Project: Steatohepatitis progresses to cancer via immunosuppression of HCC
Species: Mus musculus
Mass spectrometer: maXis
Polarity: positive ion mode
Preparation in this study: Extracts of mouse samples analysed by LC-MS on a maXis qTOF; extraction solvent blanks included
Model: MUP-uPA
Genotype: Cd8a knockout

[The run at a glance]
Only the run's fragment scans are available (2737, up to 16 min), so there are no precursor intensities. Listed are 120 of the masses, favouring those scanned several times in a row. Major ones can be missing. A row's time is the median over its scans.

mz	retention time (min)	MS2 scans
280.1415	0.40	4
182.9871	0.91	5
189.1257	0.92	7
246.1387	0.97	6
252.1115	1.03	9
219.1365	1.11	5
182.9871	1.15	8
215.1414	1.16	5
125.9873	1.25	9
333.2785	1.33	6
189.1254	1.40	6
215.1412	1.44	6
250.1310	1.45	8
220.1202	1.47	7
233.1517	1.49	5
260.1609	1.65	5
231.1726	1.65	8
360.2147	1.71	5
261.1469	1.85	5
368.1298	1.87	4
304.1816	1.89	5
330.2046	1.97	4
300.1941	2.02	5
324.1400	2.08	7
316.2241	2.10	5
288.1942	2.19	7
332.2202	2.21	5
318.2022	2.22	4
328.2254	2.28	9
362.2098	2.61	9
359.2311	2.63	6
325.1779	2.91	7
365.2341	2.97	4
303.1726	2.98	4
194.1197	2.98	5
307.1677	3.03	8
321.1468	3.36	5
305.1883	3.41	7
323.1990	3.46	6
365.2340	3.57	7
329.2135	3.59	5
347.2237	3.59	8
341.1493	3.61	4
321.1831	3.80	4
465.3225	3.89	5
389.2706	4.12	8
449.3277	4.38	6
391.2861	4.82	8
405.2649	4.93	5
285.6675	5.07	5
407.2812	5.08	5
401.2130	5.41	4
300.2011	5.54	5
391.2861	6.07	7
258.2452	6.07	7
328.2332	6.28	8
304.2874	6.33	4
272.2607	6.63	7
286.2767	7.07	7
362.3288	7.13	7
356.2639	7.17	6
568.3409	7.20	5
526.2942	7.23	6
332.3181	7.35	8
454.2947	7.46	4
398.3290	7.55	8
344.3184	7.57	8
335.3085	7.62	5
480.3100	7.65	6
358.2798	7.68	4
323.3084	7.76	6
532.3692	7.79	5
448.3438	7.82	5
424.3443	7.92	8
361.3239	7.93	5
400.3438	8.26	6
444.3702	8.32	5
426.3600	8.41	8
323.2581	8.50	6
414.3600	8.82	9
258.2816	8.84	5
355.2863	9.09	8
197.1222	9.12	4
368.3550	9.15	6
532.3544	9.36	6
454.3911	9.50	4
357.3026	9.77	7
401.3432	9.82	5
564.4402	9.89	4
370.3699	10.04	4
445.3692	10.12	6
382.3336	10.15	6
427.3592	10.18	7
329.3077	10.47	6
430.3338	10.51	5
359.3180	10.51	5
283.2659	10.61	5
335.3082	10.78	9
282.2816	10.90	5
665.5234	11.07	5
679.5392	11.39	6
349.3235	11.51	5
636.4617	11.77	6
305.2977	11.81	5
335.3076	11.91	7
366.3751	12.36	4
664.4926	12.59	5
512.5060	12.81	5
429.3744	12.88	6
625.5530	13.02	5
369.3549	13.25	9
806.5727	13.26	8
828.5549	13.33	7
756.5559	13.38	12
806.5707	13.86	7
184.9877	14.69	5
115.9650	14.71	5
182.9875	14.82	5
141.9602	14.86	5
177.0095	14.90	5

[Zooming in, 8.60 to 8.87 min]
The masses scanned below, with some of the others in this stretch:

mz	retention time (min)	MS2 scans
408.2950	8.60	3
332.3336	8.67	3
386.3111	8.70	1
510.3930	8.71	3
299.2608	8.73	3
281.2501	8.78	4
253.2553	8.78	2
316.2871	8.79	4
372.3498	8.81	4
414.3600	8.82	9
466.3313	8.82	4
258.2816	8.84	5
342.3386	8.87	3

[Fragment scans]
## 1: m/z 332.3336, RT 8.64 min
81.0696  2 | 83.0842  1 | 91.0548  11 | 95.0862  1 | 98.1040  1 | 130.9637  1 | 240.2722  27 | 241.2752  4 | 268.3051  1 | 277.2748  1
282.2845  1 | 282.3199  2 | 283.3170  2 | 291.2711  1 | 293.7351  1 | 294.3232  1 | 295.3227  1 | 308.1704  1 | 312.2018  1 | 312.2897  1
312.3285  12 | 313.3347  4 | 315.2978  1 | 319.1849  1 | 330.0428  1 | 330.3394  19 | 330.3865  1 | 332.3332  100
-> [M]+ of C23H42N; probably Benzyl-dimethyl-tetradecylammonium, CCCCCCCCCCCCCC[N+](C)(C)Cc1ccccc1 or a near isomer.

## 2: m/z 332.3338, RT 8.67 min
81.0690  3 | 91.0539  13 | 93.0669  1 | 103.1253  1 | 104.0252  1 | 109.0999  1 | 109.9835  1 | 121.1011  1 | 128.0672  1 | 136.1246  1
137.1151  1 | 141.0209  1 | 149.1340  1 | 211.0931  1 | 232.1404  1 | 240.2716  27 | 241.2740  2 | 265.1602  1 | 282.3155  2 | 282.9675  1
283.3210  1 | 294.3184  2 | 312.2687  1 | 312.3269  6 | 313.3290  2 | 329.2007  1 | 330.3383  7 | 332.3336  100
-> [M]+ of C23H42N; probably Benzyl-dimethyl-tetradecylammonium, CCCCCCCCCCCCCC[N+](C)(C)Cc1ccccc1 or a near isomer. Confidence 0.84. Class: Benzene and substituted derivatives.
Assigned peaks:
- 332.3336 C23H42N+ (precursor)
- 294.3184 C20H40N+ loss of C3H2
- 282.3155 C19H40N+ loss of C4H2
- 240.2716 C16H34N+ loss of C7H8
- 91.0539 C7H7+
- 81.0690 C6H9+

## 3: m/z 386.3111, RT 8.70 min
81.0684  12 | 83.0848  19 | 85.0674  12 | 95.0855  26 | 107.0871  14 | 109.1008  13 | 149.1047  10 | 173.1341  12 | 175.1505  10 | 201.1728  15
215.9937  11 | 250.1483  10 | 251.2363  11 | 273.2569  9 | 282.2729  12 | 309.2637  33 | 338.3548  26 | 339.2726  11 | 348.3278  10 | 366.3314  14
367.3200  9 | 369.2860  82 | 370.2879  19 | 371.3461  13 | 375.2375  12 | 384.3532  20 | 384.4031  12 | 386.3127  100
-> Candidate ion formulas, none certain: C25H40NO2+ 0.54. The first would be C25H39NO2 as [M+H]+. If C25H40NO2+: assigned ions: 369.2860 C25H37O2+, 339.2726 C24H35O+, 309.2637 C23H33+, 273.2569 C20H33+, 251.2363 C17H31O+, 175.1505 C13H19+, 173.1341 C13H17+, 109.1008 C8H13+, 107.0871 C8H11+, 95.0855 C7H11+, 83.0848 C6H11+. Losses from the precursor: NH3 to 369.2860.

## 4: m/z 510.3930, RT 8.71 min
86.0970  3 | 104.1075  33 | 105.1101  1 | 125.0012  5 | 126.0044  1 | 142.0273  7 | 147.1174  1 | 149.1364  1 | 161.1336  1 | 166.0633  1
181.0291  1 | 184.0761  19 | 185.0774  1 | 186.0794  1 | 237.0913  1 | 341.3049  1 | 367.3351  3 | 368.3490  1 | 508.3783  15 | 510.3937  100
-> Ion C26H57NO6P+, likely [M+H]+ of C26H56NO6P; structure open. Confidence 0.96. Class: Glycerophospholipids.
Assigned peaks:
- 510.3937 C26H57NO6P+ (precursor)
- 166.0633 C5H13NO3P+
- 142.0273 C2H9NO4P+
- 125.0012 C2H6O4P+
- 104.1075 C5H14NO+
- 86.0970 C5H12N+

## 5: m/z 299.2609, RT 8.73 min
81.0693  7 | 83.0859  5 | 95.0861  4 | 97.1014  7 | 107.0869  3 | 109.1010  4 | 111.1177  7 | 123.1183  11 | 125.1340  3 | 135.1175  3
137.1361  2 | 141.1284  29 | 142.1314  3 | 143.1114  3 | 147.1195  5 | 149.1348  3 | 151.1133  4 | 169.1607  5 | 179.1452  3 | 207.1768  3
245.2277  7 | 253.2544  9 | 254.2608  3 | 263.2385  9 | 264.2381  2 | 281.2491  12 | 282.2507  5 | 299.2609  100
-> Composition C18H35O3+; not identified further. Confidence 1.00.
Assigned peaks:
- 299.2609 C18H35O3+ (precursor)
- 281.2491 C18H33O2+ loss of H2O
- 263.2385 C18H31O+ loss of 2 H2O
- 253.2544 C17H33O+ loss of CH2O2
- 245.2277 C18H29+ loss of 3 H2O
- 169.1607 C11H21O+
- 151.1133 C10H15O+
- 149.1348 C11H17+
- 147.1195 C11H15+
- 141.1284 C9H17O+
- 135.1175 C10H15+
- 125.1340 C9H17+
- 123.1183 C9H15+
- 111.1177 C8H15+
- 109.1010 C8H13+
- 107.0869 C8H11+
- 97.1014 C7H13+
- 95.0861 C7H11+
- 83.0859 C6H11+
- 81.0693 C6H9+

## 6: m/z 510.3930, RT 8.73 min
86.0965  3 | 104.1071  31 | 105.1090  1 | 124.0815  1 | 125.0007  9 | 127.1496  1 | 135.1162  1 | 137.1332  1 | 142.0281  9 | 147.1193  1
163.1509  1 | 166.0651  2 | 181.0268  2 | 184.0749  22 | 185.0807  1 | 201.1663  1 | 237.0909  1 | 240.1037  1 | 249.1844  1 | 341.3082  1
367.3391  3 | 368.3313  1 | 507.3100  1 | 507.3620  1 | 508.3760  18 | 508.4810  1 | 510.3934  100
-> Ion C26H57NO6P+, likely [M+H]+ of C26H56NO6P; structure open. Confidence 0.95.
Assigned peaks:
- 510.3934 C26H57NO6P+ (precursor)
- 341.3082 C21H41O3+
- 184.0749 C5H15NO4P+
- 181.0268 C5H10O5P+
- 147.1193 C11H15+
- 125.0007 C2H6O4P+
- 104.1071 C5H14NO+
- 86.0965 C5H12N+

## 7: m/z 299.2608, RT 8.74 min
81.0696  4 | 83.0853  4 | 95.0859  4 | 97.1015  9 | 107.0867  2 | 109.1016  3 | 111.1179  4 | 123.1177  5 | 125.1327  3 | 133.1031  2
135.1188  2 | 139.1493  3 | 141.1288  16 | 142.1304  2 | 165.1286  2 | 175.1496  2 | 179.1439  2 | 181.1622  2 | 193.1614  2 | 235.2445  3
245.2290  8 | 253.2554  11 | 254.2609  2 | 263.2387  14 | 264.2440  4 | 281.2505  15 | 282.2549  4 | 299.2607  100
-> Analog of FA 18:2; mass difference +18.0106, +H2O. Ion formula C18H35O3+. The scaffold is a hypothesis.
Assigned peaks:
- 299.2607 C18H35O3+ (precursor)
- 281.2505 C18H33O2+ loss of H2O
- 263.2387 C18H31O+ loss of 2 H2O
- 245.2290 C18H29+ loss of 3 H2O
- 181.1622 C12H21O+
- 141.1288 C9H17O+
- 139.1493 C10H19+
- 135.1188 C10H15+
- 133.1031 C10H13+
- 125.1327 C9H17+
- 123.1177 C9H15+
- 111.1179 C8H15+
- 109.1016 C8H13+
- 107.0867 C8H11+
- 97.1015 C7H13+
- 95.0859 C7H11+
- 83.0853 C6H11+
- 81.0696 C6H9+

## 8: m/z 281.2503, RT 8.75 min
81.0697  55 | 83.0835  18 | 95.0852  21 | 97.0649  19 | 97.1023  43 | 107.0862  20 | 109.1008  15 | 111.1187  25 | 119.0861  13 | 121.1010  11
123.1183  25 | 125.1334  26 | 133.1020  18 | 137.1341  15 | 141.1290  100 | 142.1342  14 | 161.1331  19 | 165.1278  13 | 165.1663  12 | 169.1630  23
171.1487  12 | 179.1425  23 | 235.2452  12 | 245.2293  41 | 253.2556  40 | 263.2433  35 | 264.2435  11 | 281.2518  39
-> Composition C18H33O2+; not identified further. Confidence 1.00.
Assigned peaks:
- 281.2518 C18H33O2+ (precursor)
- 253.2556 C17H33O+ loss of CO
- 245.2293 C18H29+ loss of 2 H2O
- 235.2452 C17H31+ loss of CH2O2
- 179.1425 C12H19O+
- 165.1663 C12H21+
- 165.1278 C11H17O+
- 141.1290 C9H17O+
- 137.1341 C10H17+
- 133.1020 C10H13+
- 125.1334 C9H17+
- 123.1183 C9H15+
- 121.1010 C9H13+
- 119.0861 C9H11+
- 111.1187 C8H15+
- 109.1008 C8H13+
- 107.0862 C8H11+
- 97.1023 C7H13+
- 97.0649 C6H9O+
- 95.0852 C7H11+
- 81.0697 C6H9+

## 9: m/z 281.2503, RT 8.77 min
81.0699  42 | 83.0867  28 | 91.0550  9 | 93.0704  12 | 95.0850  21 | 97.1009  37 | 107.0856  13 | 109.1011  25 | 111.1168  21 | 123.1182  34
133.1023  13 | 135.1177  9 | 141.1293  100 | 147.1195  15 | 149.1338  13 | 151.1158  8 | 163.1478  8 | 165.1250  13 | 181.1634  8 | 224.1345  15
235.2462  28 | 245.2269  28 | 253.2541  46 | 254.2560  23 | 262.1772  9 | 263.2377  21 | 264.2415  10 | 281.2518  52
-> Composition C18H33O2+; not identified further. Confidence 1.00.
Assigned peaks:
- 281.2518 C18H33O2+ (precursor)
- 263.2377 C18H31O+ loss of H2O
- 253.2541 C17H33O+ loss of CO
- 245.2269 C18H29+ loss of 2 H2O
- 235.2462 C17H31+ loss of CH2O2
- 163.1478 C12H19+
- 149.1338 C11H17+
- 147.1195 C11H15+
- 141.1293 C9H17O+
- 135.1177 C10H15+
- 133.1023 C10H13+
- 123.1182 C9H15+
- 111.1168 C8H15+
- 109.1011 C8H13+
- 107.0856 C8H11+
- 97.1009 C7H13+
- 95.0850 C7H11+
- 93.0704 C7H9+
- 91.0550 C7H7+
- 83.0867 C6H11+
- 81.0699 C6H9+

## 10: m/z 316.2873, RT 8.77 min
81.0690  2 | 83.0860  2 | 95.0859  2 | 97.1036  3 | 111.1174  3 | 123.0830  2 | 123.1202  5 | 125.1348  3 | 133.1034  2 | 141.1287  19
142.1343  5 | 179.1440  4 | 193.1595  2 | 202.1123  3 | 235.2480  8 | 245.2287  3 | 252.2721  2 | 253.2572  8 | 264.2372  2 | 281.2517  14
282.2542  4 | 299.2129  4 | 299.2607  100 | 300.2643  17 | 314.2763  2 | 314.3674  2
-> Ion C18H38NO3+, likely [M+NH4]+ of C18H34O3; structure open. Confidence 0.96. Class: Fatty Acyls.
Assigned peaks:
- 299.2607 C18H35O3+ loss of NH3
- 281.2517 C18H33O2+ loss of H2O + NH3
- 253.2572 C17H33O+ loss of CH5NO2
- 141.1287 C9H17O+
Candidates for C18H34O3 [M+NH4]+, with the chance of each:
- 10-Oxooctadecanoic acid, CCCCCCCCC(=O)CCCCCCCCC(=O)O 0.28
- FA 18:1+1O, CCCCCCCCC1OC1CCCCCCCC(=O)O 0.05
- none of these 0.67

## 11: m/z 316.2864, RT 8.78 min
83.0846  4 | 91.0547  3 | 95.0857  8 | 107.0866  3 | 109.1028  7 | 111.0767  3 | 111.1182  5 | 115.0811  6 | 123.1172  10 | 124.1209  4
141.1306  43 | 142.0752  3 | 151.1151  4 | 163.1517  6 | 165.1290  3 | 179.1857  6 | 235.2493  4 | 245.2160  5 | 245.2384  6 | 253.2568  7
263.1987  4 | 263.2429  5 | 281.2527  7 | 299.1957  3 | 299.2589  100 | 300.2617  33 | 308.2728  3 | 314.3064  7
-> Ion C18H38NO3+, likely [M+NH4]+ of C18H34O3; structure open. Confidence 0.94.
Assigned peaks:
- 299.2589 C18H35O3+ loss of NH3
- 281.2527 C18H33O2+ loss of H2O + NH3
- 253.2568 C17H33O+ loss of CH5NO2
- 123.1172 C9H15+
- 111.1182 C8H15+
- 109.1028 C8H13+
- 95.0857 C7H11+
- 83.0846 C6H11+
Candidates for C18H34O3 [M+NH4]+, with the chance of each:
- 10-Oxooctadecanoic acid, CCCCCCCCC(=O)CCCCCCCCC(=O)O 0.28
- FA 18:1+1O, CCCCCCCCC1OC1CCCCCCCC(=O)O 0.05
- none of these 0.67

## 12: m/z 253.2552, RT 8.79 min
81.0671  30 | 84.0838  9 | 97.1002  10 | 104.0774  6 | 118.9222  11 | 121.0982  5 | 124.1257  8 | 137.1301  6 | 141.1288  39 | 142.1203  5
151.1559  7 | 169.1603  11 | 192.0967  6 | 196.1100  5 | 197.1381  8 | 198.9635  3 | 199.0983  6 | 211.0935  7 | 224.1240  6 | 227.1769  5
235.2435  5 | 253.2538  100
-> Losses from the precursor: H2O to 235.2435.

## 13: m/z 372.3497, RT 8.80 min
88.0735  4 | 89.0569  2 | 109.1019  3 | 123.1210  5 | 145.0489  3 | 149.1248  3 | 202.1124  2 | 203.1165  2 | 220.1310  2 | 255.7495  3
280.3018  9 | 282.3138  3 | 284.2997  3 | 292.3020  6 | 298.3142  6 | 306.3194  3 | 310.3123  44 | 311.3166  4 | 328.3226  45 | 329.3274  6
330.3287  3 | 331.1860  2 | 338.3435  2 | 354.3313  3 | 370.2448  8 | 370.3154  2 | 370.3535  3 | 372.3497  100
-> Composition C22H46NO3+; not identified further. Confidence 0.99.
Assigned peaks:
- 372.3497 C22H46NO3+ (precursor)
- 328.3226 C20H42NO2+ loss of C2H4O
- 310.3123 C20H40NO+ loss of C2H6O2
- 306.3194 C21H40N+
- 298.3142 C19H40NO+ loss of C3H6O2
- 292.3020 C20H38N+
- 284.2997 C18H38NO+ loss of C4H8O2
- 280.3018 C19H38N+ loss of C3H8O3
- 109.1019 C8H13+

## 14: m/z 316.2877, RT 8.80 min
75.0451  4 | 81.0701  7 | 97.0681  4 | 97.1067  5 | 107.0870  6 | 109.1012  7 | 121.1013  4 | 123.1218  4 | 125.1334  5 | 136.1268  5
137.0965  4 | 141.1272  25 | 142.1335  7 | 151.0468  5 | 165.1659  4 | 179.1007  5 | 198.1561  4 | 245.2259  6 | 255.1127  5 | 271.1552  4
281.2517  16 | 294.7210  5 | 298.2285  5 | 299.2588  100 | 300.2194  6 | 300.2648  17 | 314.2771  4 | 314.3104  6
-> Ion C18H38NO3+, likely [M+NH4]+ of C18H34O3; structure open. Confidence 0.93. Class: Fatty Acyls.
Assigned peaks:
- 299.2588 C18H35O3+ loss of NH3
- 281.2517 C18H33O2+ loss of H2O + NH3
- 245.2259 C18H29+
- 141.1272 C9H17O+
- 137.0965 C9H13O+
- 125.1334 C9H17+
- 109.1012 C8H13+
- 107.0870 C8H11+
- 81.0701 C6H9+
Candidates for C18H34O3 [M+NH4]+, with the chance of each:
- 10-Oxooctadecanoic acid, CCCCCCCCC(=O)CCCCCCCCC(=O)O 0.28
- FA 18:1+1O, CCCCCCCCC1OC1CCCCCCCC(=O)O 0.05
- none of these 0.67

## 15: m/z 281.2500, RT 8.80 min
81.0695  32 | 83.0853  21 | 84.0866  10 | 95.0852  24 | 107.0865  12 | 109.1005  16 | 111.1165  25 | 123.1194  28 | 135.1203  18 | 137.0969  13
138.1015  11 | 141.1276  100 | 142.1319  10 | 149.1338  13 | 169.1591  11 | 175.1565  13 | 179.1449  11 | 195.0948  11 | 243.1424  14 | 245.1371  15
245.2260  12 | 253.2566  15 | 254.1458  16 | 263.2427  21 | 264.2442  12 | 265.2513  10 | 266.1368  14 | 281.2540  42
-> Comes out with scan 10, and together they fit one molecule, C18H34O3, as [M+NH4]+ there and [M+H-H2O]+ here. That would make the ion C18H33O2+.
Assigned peaks:
- 253.2566 C17H33O+ loss of CO
- 245.2260 C18H29+ loss of 2 H2O
- 179.1449 C12H19O+
- 169.1591 C11H21O+
- 149.1338 C11H17+
- 141.1276 C9H17O+
- 137.0969 C9H13O+
- 123.1194 C9H15+
- 111.1165 C8H15+
- 109.1005 C8H13+
- 107.0865 C8H11+
- 95.0852 C7H11+
- 83.0853 C6H11+
- 81.0695 C6H9+

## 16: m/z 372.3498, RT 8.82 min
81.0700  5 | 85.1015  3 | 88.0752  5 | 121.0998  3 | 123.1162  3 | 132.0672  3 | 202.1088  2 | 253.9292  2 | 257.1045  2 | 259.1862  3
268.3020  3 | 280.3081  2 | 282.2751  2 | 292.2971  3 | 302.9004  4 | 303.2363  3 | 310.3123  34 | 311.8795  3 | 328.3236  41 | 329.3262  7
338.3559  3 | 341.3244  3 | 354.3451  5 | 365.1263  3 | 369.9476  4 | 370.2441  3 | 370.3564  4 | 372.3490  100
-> Ion formula probably C22H46NO3+. Confidence 0.83.
Assigned peaks:
- 372.3490 C22H46NO3+ (precursor)
- 328.3236 C20H42NO2+ loss of C2H4O
- 310.3123 C20H40NO+ loss of C2H6O2
- 268.3020 C18H38N+
- 132.0672 C5H10NO3+
- 123.1162 C9H15+
- 88.0752 C4H10NO+
- 85.1015 C6H13+
- 81.0700 C6H9+

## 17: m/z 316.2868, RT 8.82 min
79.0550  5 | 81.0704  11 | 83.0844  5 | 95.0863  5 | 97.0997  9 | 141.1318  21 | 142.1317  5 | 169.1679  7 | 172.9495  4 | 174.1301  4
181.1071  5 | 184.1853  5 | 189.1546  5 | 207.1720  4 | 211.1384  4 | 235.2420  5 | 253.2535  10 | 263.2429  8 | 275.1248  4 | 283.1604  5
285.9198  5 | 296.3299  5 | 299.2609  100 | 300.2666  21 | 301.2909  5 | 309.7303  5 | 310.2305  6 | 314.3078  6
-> Composition C18H38NO3+; not identified further. This scan alone may not settle the call. Confidence 0.93.
Assigned peaks:
- 299.2609 C18H35O3+ loss of NH3
- 253.2535 C17H33O+ loss of CH5NO2
- 235.2420 C17H31+
- 95.0863 C7H11+
- 83.0844 C6H11+
- 81.0704 C6H9+
- 79.0550 C6H7+
Candidates for C18H34O3 [M+NH4]+, with the chance of each:
- FA 18:1+1O, CCCCCCCCC1OC1CCCCCCCC(=O)O 0.27
- 12-Oxooctadecanoic acid, CCCCCCC(=O)CCCCCCCCCCC(=O)O 0.08
- 10-Oxooctadecanoic acid, CCCCCCCCC(=O)CCCCCCCCC(=O)O 0.06
- 9-Oxooctadecanoic acid, CCCCCCCCCC(=O)CCCCCCCC(=O)O 0.03
- 6-keto stearic acid, CCCCCCCCCCCCC(=O)CCCCC(=O)O 0.03
- none of these 0.53

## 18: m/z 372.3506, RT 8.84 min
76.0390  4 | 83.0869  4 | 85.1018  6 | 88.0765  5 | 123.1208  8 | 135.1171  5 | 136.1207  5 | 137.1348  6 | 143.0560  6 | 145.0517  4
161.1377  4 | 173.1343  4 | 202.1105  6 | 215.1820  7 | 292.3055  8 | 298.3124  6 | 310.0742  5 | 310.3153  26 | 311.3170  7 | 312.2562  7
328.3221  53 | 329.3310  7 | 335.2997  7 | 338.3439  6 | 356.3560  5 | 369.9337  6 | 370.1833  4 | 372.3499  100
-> Ion formula probably C22H46NO3+. Confidence 0.57.
Assigned peaks:
- 372.3499 C22H46NO3+ (precursor)
- 328.3221 C20H42NO2+ loss of C2H4O
- 310.3153 C20H40NO+ loss of C2H6O2
- 298.3124 C19H40NO+ loss of C3H6O2
- 292.3055 C20H38N+
- 173.1343 C13H17+
- 137.1348 C10H17+
- 135.1171 C10H15+
- 88.0765 C4H10NO+
- 85.1018 C6H13+
- 83.0869 C6H11+
- 76.0390 C2H6NO2+

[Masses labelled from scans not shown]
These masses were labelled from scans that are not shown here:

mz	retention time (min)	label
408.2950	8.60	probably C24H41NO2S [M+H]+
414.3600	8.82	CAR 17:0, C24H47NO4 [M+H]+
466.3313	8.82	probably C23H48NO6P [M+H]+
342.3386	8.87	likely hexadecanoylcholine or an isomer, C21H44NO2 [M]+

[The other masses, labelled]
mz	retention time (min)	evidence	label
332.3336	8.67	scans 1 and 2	likely Benzyl-dimethyl-tetradecylammonium or an isomer, C23H42N [M]+, usually a lab contaminant
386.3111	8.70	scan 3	no label
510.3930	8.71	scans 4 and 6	probably C26H56NO6P [M+H]+
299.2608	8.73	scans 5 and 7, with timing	probably [M+H]+ of the molecule that gives 316.2871 (C18H34O3)
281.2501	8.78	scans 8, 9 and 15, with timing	probably [M+H-H2O]+ of the molecule that gives 316.2871 (C18H34O3)
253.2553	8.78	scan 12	no label
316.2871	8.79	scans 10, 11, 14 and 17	probably C18H34O3 [M+NH4]+
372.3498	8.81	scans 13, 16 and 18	C22H46NO3+
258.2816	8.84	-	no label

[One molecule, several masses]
- At 8.79 min, 3 masses probably come from one molecule, C18H34O3: 316.2871 [M+NH4]+, 299.2608 [M+H]+ and 281.2501 [M+H-H2O]+.